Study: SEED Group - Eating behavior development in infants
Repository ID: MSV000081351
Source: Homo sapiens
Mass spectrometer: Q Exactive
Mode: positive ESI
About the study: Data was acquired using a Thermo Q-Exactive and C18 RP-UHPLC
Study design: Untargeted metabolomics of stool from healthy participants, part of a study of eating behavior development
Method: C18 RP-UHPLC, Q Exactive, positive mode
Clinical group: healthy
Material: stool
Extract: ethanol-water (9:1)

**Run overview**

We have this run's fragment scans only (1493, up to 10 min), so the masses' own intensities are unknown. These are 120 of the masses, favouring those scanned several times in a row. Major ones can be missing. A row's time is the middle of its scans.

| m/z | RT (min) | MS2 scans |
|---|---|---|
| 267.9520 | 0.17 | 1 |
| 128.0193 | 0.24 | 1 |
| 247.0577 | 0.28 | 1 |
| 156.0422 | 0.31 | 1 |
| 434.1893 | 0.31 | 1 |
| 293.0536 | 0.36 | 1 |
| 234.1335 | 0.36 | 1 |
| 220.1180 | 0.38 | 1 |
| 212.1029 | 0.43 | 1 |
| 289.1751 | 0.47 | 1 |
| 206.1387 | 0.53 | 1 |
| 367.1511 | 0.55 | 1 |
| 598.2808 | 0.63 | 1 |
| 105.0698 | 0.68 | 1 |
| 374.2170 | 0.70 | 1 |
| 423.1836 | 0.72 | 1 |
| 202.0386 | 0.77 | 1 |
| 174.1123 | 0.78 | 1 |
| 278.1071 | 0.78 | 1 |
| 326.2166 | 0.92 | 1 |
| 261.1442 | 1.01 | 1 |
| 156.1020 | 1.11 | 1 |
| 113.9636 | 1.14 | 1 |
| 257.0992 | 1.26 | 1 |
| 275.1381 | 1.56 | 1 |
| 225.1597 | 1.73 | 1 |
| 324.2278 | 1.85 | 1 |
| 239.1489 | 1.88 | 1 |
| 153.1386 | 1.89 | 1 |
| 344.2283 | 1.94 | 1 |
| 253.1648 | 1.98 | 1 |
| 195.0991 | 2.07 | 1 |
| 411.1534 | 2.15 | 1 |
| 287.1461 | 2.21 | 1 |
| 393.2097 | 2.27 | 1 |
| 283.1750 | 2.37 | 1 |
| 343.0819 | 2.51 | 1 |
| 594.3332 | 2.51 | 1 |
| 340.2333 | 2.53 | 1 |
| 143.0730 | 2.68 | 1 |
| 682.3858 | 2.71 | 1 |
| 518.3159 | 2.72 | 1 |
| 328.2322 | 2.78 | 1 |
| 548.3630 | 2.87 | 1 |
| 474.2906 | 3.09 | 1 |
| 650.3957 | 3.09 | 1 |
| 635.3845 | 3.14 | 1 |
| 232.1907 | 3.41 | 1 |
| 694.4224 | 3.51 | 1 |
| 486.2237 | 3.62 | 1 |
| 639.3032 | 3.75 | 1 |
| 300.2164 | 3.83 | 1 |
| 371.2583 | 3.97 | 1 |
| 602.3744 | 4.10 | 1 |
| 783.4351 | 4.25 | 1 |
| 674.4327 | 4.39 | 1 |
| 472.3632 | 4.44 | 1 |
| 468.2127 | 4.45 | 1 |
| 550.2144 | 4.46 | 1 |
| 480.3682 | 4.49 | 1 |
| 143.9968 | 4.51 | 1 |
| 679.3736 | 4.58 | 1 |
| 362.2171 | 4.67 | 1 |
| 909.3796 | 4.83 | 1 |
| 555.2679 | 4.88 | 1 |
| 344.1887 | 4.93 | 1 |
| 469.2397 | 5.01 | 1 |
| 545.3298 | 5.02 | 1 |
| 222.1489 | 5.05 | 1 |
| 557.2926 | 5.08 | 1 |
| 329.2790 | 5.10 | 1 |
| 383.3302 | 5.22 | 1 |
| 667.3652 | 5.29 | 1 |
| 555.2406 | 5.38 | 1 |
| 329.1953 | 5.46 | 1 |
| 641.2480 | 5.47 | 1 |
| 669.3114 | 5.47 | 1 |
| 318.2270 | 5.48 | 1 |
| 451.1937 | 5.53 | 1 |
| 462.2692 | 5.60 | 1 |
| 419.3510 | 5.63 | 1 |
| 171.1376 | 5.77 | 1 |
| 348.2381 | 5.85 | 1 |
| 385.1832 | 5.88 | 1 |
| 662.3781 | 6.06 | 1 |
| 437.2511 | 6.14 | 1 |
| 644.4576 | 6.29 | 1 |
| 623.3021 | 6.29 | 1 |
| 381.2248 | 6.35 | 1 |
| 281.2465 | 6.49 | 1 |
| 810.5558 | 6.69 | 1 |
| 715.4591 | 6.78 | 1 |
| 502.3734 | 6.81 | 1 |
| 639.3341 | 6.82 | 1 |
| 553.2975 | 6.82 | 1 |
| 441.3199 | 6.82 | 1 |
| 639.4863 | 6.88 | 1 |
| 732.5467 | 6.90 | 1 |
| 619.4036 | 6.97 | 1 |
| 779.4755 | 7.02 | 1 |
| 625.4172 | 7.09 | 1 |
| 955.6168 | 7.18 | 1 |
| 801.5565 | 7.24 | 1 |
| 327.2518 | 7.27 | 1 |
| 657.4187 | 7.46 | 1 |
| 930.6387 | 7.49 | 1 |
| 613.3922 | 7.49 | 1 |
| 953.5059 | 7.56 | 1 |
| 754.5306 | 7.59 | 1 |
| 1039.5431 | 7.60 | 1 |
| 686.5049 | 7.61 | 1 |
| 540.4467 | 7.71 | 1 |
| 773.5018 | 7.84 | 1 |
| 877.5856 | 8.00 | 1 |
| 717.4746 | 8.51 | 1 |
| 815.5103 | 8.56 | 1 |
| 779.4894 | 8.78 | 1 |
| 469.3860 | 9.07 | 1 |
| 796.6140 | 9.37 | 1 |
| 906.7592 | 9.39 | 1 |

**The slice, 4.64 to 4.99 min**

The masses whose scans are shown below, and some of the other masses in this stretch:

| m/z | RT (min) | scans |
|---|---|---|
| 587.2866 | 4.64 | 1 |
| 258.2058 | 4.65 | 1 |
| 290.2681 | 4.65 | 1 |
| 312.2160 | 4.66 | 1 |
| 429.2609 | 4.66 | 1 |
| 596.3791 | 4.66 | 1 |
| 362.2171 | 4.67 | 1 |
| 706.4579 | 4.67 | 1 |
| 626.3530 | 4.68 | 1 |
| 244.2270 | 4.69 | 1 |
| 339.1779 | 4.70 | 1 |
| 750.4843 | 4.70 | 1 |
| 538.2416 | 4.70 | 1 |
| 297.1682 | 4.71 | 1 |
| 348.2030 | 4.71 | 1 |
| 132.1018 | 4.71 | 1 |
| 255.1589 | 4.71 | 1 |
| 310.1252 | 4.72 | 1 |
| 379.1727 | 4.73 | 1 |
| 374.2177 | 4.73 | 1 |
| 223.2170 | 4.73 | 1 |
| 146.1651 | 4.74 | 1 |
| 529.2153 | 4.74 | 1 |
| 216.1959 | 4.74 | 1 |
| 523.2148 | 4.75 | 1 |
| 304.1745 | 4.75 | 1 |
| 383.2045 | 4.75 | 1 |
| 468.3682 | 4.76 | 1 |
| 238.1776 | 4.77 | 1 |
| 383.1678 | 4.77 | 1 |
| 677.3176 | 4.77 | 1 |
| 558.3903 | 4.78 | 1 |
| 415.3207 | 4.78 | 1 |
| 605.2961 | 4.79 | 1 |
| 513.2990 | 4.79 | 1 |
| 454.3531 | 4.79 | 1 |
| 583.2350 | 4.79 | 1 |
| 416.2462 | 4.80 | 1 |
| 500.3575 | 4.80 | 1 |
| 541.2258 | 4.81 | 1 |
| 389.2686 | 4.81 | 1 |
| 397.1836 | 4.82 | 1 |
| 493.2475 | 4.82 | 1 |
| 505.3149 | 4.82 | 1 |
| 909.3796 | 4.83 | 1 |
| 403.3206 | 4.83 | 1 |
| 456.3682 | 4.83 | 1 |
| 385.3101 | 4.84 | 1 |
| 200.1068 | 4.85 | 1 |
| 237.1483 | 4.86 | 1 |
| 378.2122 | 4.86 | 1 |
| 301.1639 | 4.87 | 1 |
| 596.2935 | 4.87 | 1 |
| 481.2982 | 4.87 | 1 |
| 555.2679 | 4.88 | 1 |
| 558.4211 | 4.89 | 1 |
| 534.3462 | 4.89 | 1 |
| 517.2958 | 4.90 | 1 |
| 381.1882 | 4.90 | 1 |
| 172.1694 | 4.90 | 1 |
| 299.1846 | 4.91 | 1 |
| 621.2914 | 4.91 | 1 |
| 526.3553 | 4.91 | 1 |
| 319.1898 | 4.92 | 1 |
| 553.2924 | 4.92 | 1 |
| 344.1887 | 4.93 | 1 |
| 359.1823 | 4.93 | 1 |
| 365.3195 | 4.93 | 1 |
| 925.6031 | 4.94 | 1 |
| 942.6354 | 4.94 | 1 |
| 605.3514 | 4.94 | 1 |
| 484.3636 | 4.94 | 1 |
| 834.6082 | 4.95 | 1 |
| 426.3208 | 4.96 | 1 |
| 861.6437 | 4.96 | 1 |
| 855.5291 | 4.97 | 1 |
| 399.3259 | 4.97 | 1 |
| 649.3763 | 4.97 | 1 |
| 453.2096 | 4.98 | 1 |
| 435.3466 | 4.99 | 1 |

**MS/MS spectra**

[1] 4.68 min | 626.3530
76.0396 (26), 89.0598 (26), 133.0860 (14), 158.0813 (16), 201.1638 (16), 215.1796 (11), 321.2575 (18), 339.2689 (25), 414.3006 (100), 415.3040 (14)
C32H52NO11+; most likely C32H51NO11 as [M+H]+. No structure assigned. Class: Steroids and steroid derivatives.
Annotated peaks:
76.0396 = C2H6NO2+
89.0598 = C4H9O2+
158.0813 = C7H12NO3+
201.1638 = C15H21+
215.1796 = C16H23+
321.2575 = C24H33+
339.2689 = C24H35O+
414.3006 = C26H40NO3+
Candidates for C32H51NO11 [M+H]+, with the chance of each:
17% Glycochenodeoxycholic acid 3-glucuronide, CC(CCC(=O)NCC(=O)O)C1CCC2C3C(O)CC4CC(OC5OC(C(=O)O)C(O)C(O)C5O)CCC4(C)C3CCC12C
12% CC(CCC(=O)NCC(=O)O)C1CCC2C3CCC4CC(OC5OC(C(=O)O)C(O)C(O)C5O)CCC4(C)C3CC(O)C12C (in silico)
71% something else

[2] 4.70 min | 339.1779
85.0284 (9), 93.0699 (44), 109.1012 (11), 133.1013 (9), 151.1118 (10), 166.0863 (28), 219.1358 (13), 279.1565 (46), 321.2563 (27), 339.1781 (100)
C16H28NaO6+; most likely C16H28O6 as [M+Na]+. No structure assigned. This scan alone may not settle the call.
Annotated peaks:
85.0284 = C4H5O2+
93.0699 = C7H9+
109.1012 = C8H13+
151.1118 = C10H15O+
219.1358 = C12H20NaO2+
279.1565 = C14H24NaO4+ (loss of C2H4O2)
339.1781 = C16H28NaO6+ (precursor)

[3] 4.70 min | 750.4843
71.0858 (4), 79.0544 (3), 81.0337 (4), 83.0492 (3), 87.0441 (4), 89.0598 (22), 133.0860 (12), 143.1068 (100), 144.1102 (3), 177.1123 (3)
C34H72NO16+; most likely C34H68O16 as [M+NH4]+. No structure assigned.
Annotated peaks:
81.0337 = C5H5O+
89.0598 = C4H9O2+
143.1068 = C8H15O2+
Candidates for C34H68O16 [M+NH4]+, with the chance of each:
20% CCCCCC(=O)OCCOCCOCCOCCOCCOCCOCCOCCOCCOCCOCCOCCOCCOCCO (in silico)
80% something else

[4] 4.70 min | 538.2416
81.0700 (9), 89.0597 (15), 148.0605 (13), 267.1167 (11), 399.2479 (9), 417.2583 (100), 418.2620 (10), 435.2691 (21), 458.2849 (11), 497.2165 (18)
Mass differences fit SO3 to 458.2849. Fragments with one fitting formula: 148.0605 C5H10NO4+, 89.0597 C4H9O2+, 81.0700 C6H9+. Often a marker: 89.0597 (polyethylene glycol unit); isomers are possible.

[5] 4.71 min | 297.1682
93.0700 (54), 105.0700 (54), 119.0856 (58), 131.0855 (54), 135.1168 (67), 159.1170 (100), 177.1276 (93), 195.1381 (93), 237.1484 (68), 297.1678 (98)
Mass differences fit C2H4O2 to 237.1484. Fragments with one fitting formula: 159.1170 C12H15+, 135.1168 C10H15+, 131.0855 C10H11+, 119.0856 C9H11+, 105.0700 C8H9+, 93.0700 C7H9+.

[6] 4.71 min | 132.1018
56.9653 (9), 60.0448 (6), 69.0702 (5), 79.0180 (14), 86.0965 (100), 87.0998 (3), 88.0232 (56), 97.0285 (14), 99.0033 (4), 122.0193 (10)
[M+H]+ of C6H13NO2; a weak lead is Leucine, CC(C)CC(N)C(=O)O or something close to it. Class: Carboxylic acids and derivatives.
Annotated peaks:
60.0448 = C2H6NO+ (loss of C4H8O)
69.0702 = C5H9+ (loss of CH5NO2)
86.0965 = C5H12N+ (loss of CH2O2)

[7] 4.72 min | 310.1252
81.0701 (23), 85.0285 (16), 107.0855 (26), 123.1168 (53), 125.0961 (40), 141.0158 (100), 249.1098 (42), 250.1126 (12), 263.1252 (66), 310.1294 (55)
Fragments with one fitting formula: 125.0961 C8H13O+, 123.1168 C9H15+, 107.0855 C8H11+, 85.0285 C4H5O2+, 81.0701 C6H9+.

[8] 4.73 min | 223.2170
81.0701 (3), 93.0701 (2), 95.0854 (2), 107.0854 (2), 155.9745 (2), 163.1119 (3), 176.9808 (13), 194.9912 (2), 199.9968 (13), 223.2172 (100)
Fragments with one fitting formula: 107.0854 C8H11+, 95.0854 C7H11+, 93.0701 C7H9+, 81.0701 C6H9+.

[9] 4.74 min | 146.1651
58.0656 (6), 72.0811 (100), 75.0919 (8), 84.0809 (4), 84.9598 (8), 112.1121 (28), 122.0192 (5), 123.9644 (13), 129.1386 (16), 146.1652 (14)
Composition C7H20N3+; not identified further. Another ion of the same compound would help confirm this.
Annotated peaks:
58.0656 = C3H8N+ (loss of C4H12N2)
72.0811 = C4H10N+ (loss of C3H10N2)
75.0919 = C3H11N2+ (loss of C4H9N)
129.1386 = C7H17N2+ (loss of NH3)
146.1652 = C7H20N3+ (precursor)

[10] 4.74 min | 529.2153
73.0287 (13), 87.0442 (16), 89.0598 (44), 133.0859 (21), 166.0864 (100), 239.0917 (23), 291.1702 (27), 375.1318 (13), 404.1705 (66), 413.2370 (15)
Fragments with one fitting formula: 89.0598 C4H9O2+, 87.0442 C4H7O2+, 73.0287 C3H5O2+. Often a marker: 89.0598 (polyethylene glycol unit); isomers are possible.

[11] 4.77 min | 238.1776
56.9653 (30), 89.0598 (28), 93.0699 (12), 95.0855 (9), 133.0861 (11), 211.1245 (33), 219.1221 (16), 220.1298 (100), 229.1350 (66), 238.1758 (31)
Composition C12H25NNaO2+; not identified further. Another ion of the same compound would help confirm this.

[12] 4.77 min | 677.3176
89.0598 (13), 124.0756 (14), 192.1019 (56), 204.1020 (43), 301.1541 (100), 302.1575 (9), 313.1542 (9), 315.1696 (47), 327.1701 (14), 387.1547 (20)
Fragments with one fitting formula: 124.0756 C7H10NO+, 89.0598 C4H9O2+.

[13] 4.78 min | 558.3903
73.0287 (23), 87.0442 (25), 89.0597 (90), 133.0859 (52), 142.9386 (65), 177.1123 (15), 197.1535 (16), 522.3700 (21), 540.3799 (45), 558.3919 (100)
Best ion formula, uncertain: C32H52N3O5+. This scan alone may not settle the call.
Annotated peaks:
73.0287 = C3H5O2+
87.0442 = C4H7O2+
197.1535 = C12H21O2+
522.3700 = C32H48N3O3+ (loss of 2 H2O)
540.3799 = C32H50N3O4+ (loss of H2O)
558.3919 = C32H52N3O5+ (precursor)

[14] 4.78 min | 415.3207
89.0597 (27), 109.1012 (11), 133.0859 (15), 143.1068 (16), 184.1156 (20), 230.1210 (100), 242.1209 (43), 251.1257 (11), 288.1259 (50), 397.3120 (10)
Composition C27H43O3+; not identified further. This scan alone may not settle the call.

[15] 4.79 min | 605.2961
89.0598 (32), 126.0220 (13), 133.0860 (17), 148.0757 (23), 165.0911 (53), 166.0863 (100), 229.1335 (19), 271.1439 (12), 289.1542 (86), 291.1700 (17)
C33H41N4O7+; most likely C33H40N4O7 as [M+H]+. No structure assigned.
Annotated peaks:
148.0757 = C9H10NO+
165.0911 = C10H13O2+
166.0863 = C9H12NO2+
229.1335 = C14H17N2O+
271.1439 = C16H19N2O2+
289.1542 = C16H21N2O3+
291.1700 = C16H23N2O3+

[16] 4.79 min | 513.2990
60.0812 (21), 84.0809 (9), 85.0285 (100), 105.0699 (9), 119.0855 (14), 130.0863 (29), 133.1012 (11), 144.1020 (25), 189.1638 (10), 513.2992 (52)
Ranked ion formulas (unconfirmed): C26H45N2O6S+ 0.57. If C26H45N2O6S+: fragments: 189.1638 C14H21+, 144.1020 C7H14NO2+, 130.0863 C6H12NO2+, 119.0855 C9H11+, 105.0699 C8H9+, 85.0285 C4H5O2+, 84.0809 C5H10N+, 60.0812 C3H10N+.

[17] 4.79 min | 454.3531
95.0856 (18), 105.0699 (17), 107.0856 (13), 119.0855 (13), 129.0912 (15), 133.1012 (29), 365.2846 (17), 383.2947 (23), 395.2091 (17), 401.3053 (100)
C26H48NO5+; most likely C26H44O5 as [M+NH4]+. No structure assigned.
Annotated peaks:
95.0856 = C7H11+
105.0699 = C8H9+
107.0856 = C8H11+
119.0855 = C9H11+
129.0912 = C7H13O2+
365.2846 = C26H37O+
383.2947 = C26H39O2+
401.3053 = C26H41O3+ (loss of 2 H2O + NH3)

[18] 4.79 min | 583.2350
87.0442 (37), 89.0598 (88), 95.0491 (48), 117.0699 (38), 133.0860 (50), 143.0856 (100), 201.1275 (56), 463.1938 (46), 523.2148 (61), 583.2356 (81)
Best ion formula, uncertain: C26H40NaO13+.
Annotated peaks:
87.0442 = C4H7O2+
89.0598 = C4H9O2+
95.0491 = C6H7O+
117.0699 = C9H9+
143.0856 = C11H11+
201.1275 = C14H17O+
463.1938 = C22H32NaO9+
523.2148 = C24H36NaO11+ (loss of C2H4O2)
583.2356 = C26H40NaO13+ (precursor)

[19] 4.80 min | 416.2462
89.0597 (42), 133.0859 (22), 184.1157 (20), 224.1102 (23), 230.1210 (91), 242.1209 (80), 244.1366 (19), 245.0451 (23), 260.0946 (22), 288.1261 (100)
Best ion formula, uncertain: C21H38NO5S+. This scan alone may not settle the call.
Annotated peaks:
184.1157 = C10H18NS+
224.1102 = C12H18NOS+
230.1210 = C11H20NO2S+
242.1209 = C12H20NO2S+
244.1366 = C12H22NO2S+
260.0946 = C11H18NO4S+
288.1261 = C13H22NO4S+

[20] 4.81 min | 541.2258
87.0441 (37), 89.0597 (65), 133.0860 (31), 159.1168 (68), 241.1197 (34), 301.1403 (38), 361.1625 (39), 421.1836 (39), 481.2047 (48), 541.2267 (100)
Mass differences fit C2H4O2 to 481.2047, C6H12O6 to 361.1625. Fragments with one fitting formula: 159.1168 C12H15+, 89.0597 C4H9O2+, 87.0441 C4H7O2+. Often a marker: 89.0597 (polyethylene glycol unit); isomers are possible.

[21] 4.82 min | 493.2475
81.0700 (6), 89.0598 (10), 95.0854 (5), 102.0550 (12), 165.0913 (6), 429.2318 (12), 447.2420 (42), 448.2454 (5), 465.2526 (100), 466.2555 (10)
Mass differences fit CO to 465.2526, CH2O2 to 447.2420, CH2O2 + H2O to 429.2318. Fragments with one fitting formula: 165.0913 C10H13O2+, 102.0550 C4H8NO2+, 95.0854 C7H11+, 89.0598 C4H9O2+, 81.0700 C6H9+. Ranked ion formulas (unconfirmed): C24H37N4O5S+ 0.11.

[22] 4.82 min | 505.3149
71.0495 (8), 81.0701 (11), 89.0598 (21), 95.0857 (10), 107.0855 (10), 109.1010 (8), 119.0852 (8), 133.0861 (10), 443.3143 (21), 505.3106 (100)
C27H46NaO7+; most likely C27H46O7 as [M+Na]+. No structure assigned.
Annotated peaks:
71.0495 = C4H7O+
81.0701 = C6H9+
95.0857 = C7H11+
107.0855 = C8H11+
109.1010 = C8H13+
119.0852 = C9H11+
443.3143 = C26H44NaO4+ (loss of CH2O3)
505.3106 = C27H46NaO7+ (precursor)

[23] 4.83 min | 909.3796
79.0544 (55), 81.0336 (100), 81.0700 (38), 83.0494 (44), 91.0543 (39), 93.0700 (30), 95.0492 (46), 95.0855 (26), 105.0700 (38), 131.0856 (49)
Fragments with one fitting formula: 131.0856 C10H11+, 105.0700 C8H9+, 95.0855 C7H11+, 95.0492 C6H7O+, 93.0700 C7H9+, 91.0543 C7H7+, 83.0494 C5H7O+, 81.0700 C6H9+, 81.0336 C5H5O+, 79.0544 C6H7+. Often a marker: 91.0543 (benzyl or tropylium); isomers are possible.

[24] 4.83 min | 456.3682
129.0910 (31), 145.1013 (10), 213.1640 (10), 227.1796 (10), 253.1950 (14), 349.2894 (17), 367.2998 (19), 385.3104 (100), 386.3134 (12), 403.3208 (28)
[M+NH4]+ of C26H46O5; a weak lead is CC(O)C(O)CCC(C)C1CCC2C3C(O)CC4CC(O)CCC4(C)C3CC(O)C12C or something close to it. Class: Steroids and steroid derivatives.
Annotated peaks:
129.0910 = C7H13O2+
145.1013 = C11H13+
213.1640 = C16H21+
227.1796 = C17H23+
367.2998 = C26H39O+
385.3104 = C26H41O2+
403.3208 = C26H43O3+ (loss of 2 H2O + NH3)
Candidates for C26H46O5 [M+NH4]+, with the chance of each:
22% CC(O)C(O)CCC(C)C1CCC2C3C(O)CC4CC(O)CCC4(C)C3CC(O)C12C
13% CC(CCC(O)CCO)C1CCC2C3C(O)CC4CC(O)CCC4(C)C3CC(O)C12C
65% something else

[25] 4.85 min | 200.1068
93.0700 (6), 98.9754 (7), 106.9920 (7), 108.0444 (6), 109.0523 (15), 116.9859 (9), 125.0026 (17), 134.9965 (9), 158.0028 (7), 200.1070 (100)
C13H14NO+; most likely C13H13NO as [M+H]+. No structure assigned.

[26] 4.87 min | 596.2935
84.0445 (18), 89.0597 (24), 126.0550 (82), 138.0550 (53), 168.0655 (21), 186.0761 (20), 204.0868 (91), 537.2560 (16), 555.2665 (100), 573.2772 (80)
Fragments with one fitting formula: 168.0655 C8H10NO3+, 138.0550 C7H8NO2+, 126.0550 C6H8NO2+, 89.0597 C4H9O2+, 84.0445 C4H6NO+. Often a marker: 89.0597 (polyethylene glycol unit), 84.0445 (glutamate or glutamine fragment); isomers are possible. Ranked ion formulas (unconfirmed): C26H46NO14+ 0.10.

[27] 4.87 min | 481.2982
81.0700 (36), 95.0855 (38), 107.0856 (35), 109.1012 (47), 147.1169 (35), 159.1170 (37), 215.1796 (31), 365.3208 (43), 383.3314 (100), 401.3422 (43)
Composition C27H45O5S+; not identified further. Class: Steroids and steroid derivatives.
Annotated peaks:
81.0700 = C6H9+
95.0855 = C7H11+
107.0856 = C8H11+
109.1012 = C8H13+
147.1169 = C11H15+
159.1170 = C12H15+
215.1796 = C16H23+
383.3314 = C27H43O+ (loss of H2O4S)
401.3422 = C27H45O2+ (loss of SO3)

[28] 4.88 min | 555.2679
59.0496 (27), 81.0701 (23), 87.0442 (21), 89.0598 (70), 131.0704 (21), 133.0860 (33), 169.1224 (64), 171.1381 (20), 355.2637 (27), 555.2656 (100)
Fragments with one fitting formula: 171.1381 C10H19O2+, 169.1224 C10H17O2+, 131.0704 C6H11O3+, 89.0598 C4H9O2+, 87.0442 C4H7O2+, 81.0701 C6H9+, 59.0496 C3H7O+. Often a marker: 89.0598 (polyethylene glycol unit); isomers are possible. Ranked ion formulas (unconfirmed): C30H39N2O8+ 0.11.

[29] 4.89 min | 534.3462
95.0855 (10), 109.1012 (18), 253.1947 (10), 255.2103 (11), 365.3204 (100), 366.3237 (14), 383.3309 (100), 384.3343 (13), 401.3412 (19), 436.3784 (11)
Composition C27H52NO7S+; not identified further. This scan alone may not settle the call.

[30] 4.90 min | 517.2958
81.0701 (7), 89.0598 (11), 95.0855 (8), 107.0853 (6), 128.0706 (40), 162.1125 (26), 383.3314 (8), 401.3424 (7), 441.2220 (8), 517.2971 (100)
Fragments with one fitting formula: 162.1125 C7H16NO3+, 128.0706 C6H10NO2+, 107.0853 C8H11+, 95.0855 C7H11+, 89.0598 C4H9O2+, 81.0701 C6H9+. Often a marker: 89.0598 (polyethylene glycol unit); isomers are possible.

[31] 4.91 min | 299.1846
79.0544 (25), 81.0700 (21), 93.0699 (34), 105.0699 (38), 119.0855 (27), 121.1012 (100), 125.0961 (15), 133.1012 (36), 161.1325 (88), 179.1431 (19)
C16H27O5+; most likely C16H26O5 as [M+H]+. No structure assigned.
Annotated peaks:
79.0544 = C6H7+
81.0700 = C6H9+
93.0699 = C7H9+
105.0699 = C8H9+
119.0855 = C9H11+
121.1012 = C9H13+
125.0961 = C8H13O+
161.1325 = C12H17+
179.1431 = C12H19O+

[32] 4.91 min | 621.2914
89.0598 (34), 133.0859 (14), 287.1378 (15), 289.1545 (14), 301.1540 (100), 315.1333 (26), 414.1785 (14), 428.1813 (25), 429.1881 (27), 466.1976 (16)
C33H41N4O8+; most likely C33H40N4O8 as [M+H]+. No structure assigned. Class: Tetrapyrroles and derivatives.
Annotated peaks:
287.1378 = C16H19N2O3+
289.1545 = C16H21N2O3+
301.1540 = C17H21N2O3+
315.1333 = C17H19N2O4+
414.1785 = C22H26N2O6+•
428.1813 = C22H26N3O6+
429.1881 = C22H27N3O6+•
466.1976 = C25H28N3O6+

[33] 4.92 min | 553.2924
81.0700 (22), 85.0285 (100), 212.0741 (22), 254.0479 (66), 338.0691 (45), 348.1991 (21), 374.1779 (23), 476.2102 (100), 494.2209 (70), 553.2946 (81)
Mass differences fit C3H9N to 494.2209. Fragments with one fitting formula: 85.0285 C4H5O2+, 81.0700 C6H9+.

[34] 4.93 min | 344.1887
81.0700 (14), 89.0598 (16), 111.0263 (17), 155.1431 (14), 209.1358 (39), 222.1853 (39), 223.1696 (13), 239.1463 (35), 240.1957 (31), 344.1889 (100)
C17H30NO4S+; most likely C17H29NO4S as [M+H]+. No structure assigned.
Annotated peaks:
81.0700 = C6H9+
111.0263 = C6H7S+
155.1431 = C10H19O+
209.1358 = C13H21S+
222.1853 = C14H24NO+
223.1696 = C14H23O2+
239.1463 = C14H23OS+
240.1957 = C14H26NO2+
344.1889 = C17H30NO4S+ (precursor)

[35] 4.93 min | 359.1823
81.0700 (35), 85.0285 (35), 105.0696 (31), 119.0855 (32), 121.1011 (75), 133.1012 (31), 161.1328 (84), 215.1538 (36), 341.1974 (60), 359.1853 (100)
C19H28NaO5+; most likely C19H28O5 as [M+Na]+. No structure assigned.
Annotated peaks:
81.0700 = C6H9+
85.0285 = C4H5O2+
105.0696 = C8H9+
119.0855 = C9H11+
121.1011 = C9H13+
161.1328 = C12H17+
359.1853 = C19H28NaO5+ (precursor)

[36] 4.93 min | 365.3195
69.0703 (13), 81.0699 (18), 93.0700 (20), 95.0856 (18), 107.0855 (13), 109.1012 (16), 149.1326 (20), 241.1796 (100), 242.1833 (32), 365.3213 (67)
Composition C27H41+; not identified further. May be an in-source fragment.
Annotated peaks:
69.0703 = C5H9+
81.0699 = C6H9+
93.0700 = C7H9+
95.0856 = C7H11+
107.0855 = C8H11+
109.1012 = C8H13+
149.1326 = C11H17+
365.3213 = C27H41+ (precursor)

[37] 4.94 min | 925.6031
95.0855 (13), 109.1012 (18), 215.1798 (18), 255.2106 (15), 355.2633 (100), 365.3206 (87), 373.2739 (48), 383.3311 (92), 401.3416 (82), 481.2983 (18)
Best ion formula, uncertain: C54H85O12+. Another ion of the same compound would help confirm this.
Annotated peaks:
95.0855 = C7H11+
109.1012 = C8H13+
215.1798 = C16H23+
255.2106 = C19H27+
355.2633 = C24H35O2+
365.3206 = C27H41+
373.2739 = C24H37O3+
383.3311 = C27H43O+
401.3416 = C27H45O2+

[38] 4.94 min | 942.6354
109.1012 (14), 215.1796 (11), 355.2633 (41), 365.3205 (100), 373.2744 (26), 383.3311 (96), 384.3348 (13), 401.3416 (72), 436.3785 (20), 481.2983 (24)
Fragments with one fitting formula: 109.1012 C8H13+.

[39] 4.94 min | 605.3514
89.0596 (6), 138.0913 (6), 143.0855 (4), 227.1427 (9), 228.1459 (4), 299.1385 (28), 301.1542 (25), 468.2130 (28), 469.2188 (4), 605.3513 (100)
Best ion formula, uncertain: C28H54NaO12+. Another ion of the same compound would help confirm this.

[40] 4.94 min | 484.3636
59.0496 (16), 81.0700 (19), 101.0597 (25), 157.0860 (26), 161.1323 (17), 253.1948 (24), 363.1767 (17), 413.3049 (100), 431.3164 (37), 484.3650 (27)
[M+NH4]+ of C27H46O6; probably CC(CCC(O)C(C)C(=O)O)C1CCC2C3C(O)CC4CC(O)CCC4(C)C3CC(O)C12C or a near isomer. Class: Steroids and steroid derivatives.
Annotated peaks:
59.0496 = C3H7O+
81.0700 = C6H9+
101.0597 = C5H9O2+
157.0860 = C8H13O3+
161.1323 = C12H17+
253.1948 = C19H25+
413.3049 = C27H41O3+
431.3164 = C27H43O4+ (loss of 2 H2O + NH3)
484.3650 = C27H50NO6+ (precursor)
Candidates for C27H46O6 [M+NH4]+, with the chance of each:
29% CC(CCC(O)C(C)C(=O)O)C1CCC2C3C(O)CC4CC(O)CCC4(C)C3CC(O)C12C
6% CC(CCC(O)C(C)C(=O)O)C1C(O)CC2C3C(O)CC4CC(O)CCC4(C)C3CCC21C
4% CCC1C(O)C2C(CC(O)C3(C)C(C(C)CC(CO)C(=O)O)CCC23)C2(C)CCC(O)CC12
3% CC(CCC(O)C(C)C(=O)O)C1CCC2C3CC(O)C4CC(O)CCC4(C)C3CC(O)C12C
58% something else

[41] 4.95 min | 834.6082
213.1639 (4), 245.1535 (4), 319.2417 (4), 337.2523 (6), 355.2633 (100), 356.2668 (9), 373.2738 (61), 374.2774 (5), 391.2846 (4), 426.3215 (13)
Tentatively Muricholic acid, CC(CCC(=O)O)C1CCC2C3C(O)C(O)C4CC(O)CCC4(C)C3CCC12C (C24H40O5, [2M+NH4]+). Another ion of the same compound would help confirm this.
Annotated peaks:
245.1535 = C16H21O2+
319.2417 = C24H31+
337.2523 = C24H33O+
355.2633 = C24H35O2+
373.2738 = C24H37O3+
426.3215 = C24H44NO5+

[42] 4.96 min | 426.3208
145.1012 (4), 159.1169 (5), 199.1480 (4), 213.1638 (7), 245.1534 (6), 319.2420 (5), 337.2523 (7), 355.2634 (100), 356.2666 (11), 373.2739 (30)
Comes out with scan 41, and together they fit one molecule, C24H40O5, as [2M+NH4]+ there and [M+NH4]+ here. From this scan alone: [M+NH4]+, C24H40O5, C12CC(O)CCC1(C)C1CC(O)C3(C)C(C(C)CCC(=O)O)CCC3C1C(O)C2, cholic acid [level 2].
Annotated peaks:
145.1012 = C11H13+
159.1169 = C12H15+
199.1480 = C15H19+
213.1638 = C16H21+
337.2523 = C24H33O+
355.2634 = C24H35O2+
373.2739 = C24H37O3+ (loss of 2 H2O + NH3)

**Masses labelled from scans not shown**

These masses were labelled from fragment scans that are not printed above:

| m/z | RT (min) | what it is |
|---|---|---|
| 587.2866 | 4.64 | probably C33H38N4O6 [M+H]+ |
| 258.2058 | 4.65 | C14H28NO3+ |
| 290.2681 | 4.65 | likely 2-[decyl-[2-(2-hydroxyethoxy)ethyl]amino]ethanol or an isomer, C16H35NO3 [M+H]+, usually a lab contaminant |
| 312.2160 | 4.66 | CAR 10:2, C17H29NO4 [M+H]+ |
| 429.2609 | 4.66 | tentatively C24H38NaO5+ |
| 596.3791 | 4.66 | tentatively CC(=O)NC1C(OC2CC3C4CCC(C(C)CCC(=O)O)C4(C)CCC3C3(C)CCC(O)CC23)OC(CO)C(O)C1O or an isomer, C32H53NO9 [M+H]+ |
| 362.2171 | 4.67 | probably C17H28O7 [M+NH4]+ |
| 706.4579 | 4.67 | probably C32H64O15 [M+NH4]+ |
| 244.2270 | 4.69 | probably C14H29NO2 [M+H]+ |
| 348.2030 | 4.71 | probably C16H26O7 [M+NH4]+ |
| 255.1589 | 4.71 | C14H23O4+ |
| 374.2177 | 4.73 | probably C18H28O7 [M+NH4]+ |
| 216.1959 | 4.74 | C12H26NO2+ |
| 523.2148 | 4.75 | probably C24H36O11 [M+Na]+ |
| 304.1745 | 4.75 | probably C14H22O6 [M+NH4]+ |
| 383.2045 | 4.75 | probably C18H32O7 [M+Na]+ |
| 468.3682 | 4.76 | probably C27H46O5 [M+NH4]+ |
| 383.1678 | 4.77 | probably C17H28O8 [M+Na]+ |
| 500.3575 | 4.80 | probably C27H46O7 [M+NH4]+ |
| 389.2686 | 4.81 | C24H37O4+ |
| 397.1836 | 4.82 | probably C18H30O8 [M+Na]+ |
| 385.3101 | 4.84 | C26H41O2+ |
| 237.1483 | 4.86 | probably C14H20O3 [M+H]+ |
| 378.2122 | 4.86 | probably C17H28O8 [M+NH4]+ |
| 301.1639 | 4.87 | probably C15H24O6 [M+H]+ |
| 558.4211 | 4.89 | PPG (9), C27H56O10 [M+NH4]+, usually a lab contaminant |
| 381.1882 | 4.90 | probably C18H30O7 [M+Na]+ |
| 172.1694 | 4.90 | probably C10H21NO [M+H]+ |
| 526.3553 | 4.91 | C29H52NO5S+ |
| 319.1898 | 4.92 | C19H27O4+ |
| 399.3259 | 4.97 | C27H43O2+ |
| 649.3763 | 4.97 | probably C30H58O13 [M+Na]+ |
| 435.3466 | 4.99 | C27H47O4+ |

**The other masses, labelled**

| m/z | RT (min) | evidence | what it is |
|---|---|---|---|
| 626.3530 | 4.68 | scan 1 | probably C32H51NO11 [M+H]+ |
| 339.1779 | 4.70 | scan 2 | probably C16H28O6 [M+Na]+ |
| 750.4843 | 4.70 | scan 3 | probably C34H68O16 [M+NH4]+ |
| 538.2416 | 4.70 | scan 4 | unknown |
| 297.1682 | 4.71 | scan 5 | unknown |
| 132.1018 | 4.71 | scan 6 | tentatively Leucine or an isomer, C6H13NO2 [M+H]+ |
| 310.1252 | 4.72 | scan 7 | unknown |
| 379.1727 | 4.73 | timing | probably [M+Na]+ of the molecule that gives 374.2177 (C18H28O7) |
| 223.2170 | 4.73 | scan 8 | unknown |
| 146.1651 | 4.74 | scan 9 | probably C7H20N3+ |
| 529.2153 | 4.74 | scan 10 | unknown |
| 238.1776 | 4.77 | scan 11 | probably C12H25NNaO2+ |
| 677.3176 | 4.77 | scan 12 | unknown |
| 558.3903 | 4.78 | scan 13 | tentatively C32H52N3O5+ |
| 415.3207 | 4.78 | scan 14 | probably C27H43O3+ |
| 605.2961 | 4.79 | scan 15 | probably C33H40N4O7 [M+H]+ |
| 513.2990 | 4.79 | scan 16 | unknown |
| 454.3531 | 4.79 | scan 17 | probably C26H44O5 [M+NH4]+ |
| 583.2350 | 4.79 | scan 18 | tentatively C26H40NaO13+ |
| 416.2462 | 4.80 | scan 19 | tentatively C21H38NO5S+ |
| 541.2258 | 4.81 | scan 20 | unknown |
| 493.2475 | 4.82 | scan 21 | unknown |
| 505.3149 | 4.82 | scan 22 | probably C27H46O7 [M+Na]+ |
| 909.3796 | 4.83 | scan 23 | unknown |
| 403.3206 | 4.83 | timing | probably [M+H-2H2O]+ of the molecule that gives 456.3682 (C26H46O5) |
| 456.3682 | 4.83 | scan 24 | tentatively CC(O)C(O)CCC(C)C1CCC2C3C(O)CC4CC(O)CCC4(C)C3CC(O)C12C or an isomer, C26H46O5 [M+NH4]+ |
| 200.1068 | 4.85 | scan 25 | probably C13H13NO [M+H]+ |
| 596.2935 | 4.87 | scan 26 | unknown |
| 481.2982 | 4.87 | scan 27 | C27H45O5S+ |
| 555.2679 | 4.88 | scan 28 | unknown |
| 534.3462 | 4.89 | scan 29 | probably C27H52NO7S+ |
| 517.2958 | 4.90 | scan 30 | unknown |
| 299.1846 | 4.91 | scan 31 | probably C16H26O5 [M+H]+ |
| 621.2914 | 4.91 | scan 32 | probably C33H40N4O8 [M+H]+ |
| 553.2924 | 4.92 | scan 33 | unknown |
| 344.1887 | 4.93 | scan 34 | probably C17H29NO4S [M+H]+ |
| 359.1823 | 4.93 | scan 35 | probably C19H28O5 [M+Na]+ |
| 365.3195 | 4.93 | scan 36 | probably C27H41+ |
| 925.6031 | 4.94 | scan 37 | tentatively C54H85O12+ |
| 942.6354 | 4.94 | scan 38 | unknown |
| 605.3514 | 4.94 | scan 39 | tentatively C28H54NaO12+ |
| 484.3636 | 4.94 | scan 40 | likely CC(CCC(O)C(C)C(=O)O)C1CCC2C3C(O)CC4CC(O)CCC4(C)C3CC(O)C12C or an isomer, C27H46O6 [M+NH4]+ |
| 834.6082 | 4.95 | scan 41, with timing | tentatively Muricholic acid, C24H40O5 [2M+NH4]+, though it may just be [2M+NH4]+ of the molecule that gives 426.3208 (putatively cholic acid) |
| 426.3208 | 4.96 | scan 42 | putatively cholic acid, C24H40O5 [M+NH4]+ |
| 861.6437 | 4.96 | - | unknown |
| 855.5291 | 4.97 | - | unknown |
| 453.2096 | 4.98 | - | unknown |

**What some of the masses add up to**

- At 4.73 min, 2 masses probably come from one molecule, C18H28O7: 374.2177 [M+NH4]+ and 379.1727 [M+Na]+.
- At 4.83 min, 2 masses probably come from one molecule, tentatively CC(O)C(O)CCC(C)C1CCC2C3C(O)CC4CC(O)CCC4(C)C3CC(O)C12C or an isomer (C26H46O5): 456.3682 [M+NH4]+ and 403.3206 [M+H-2H2O]+.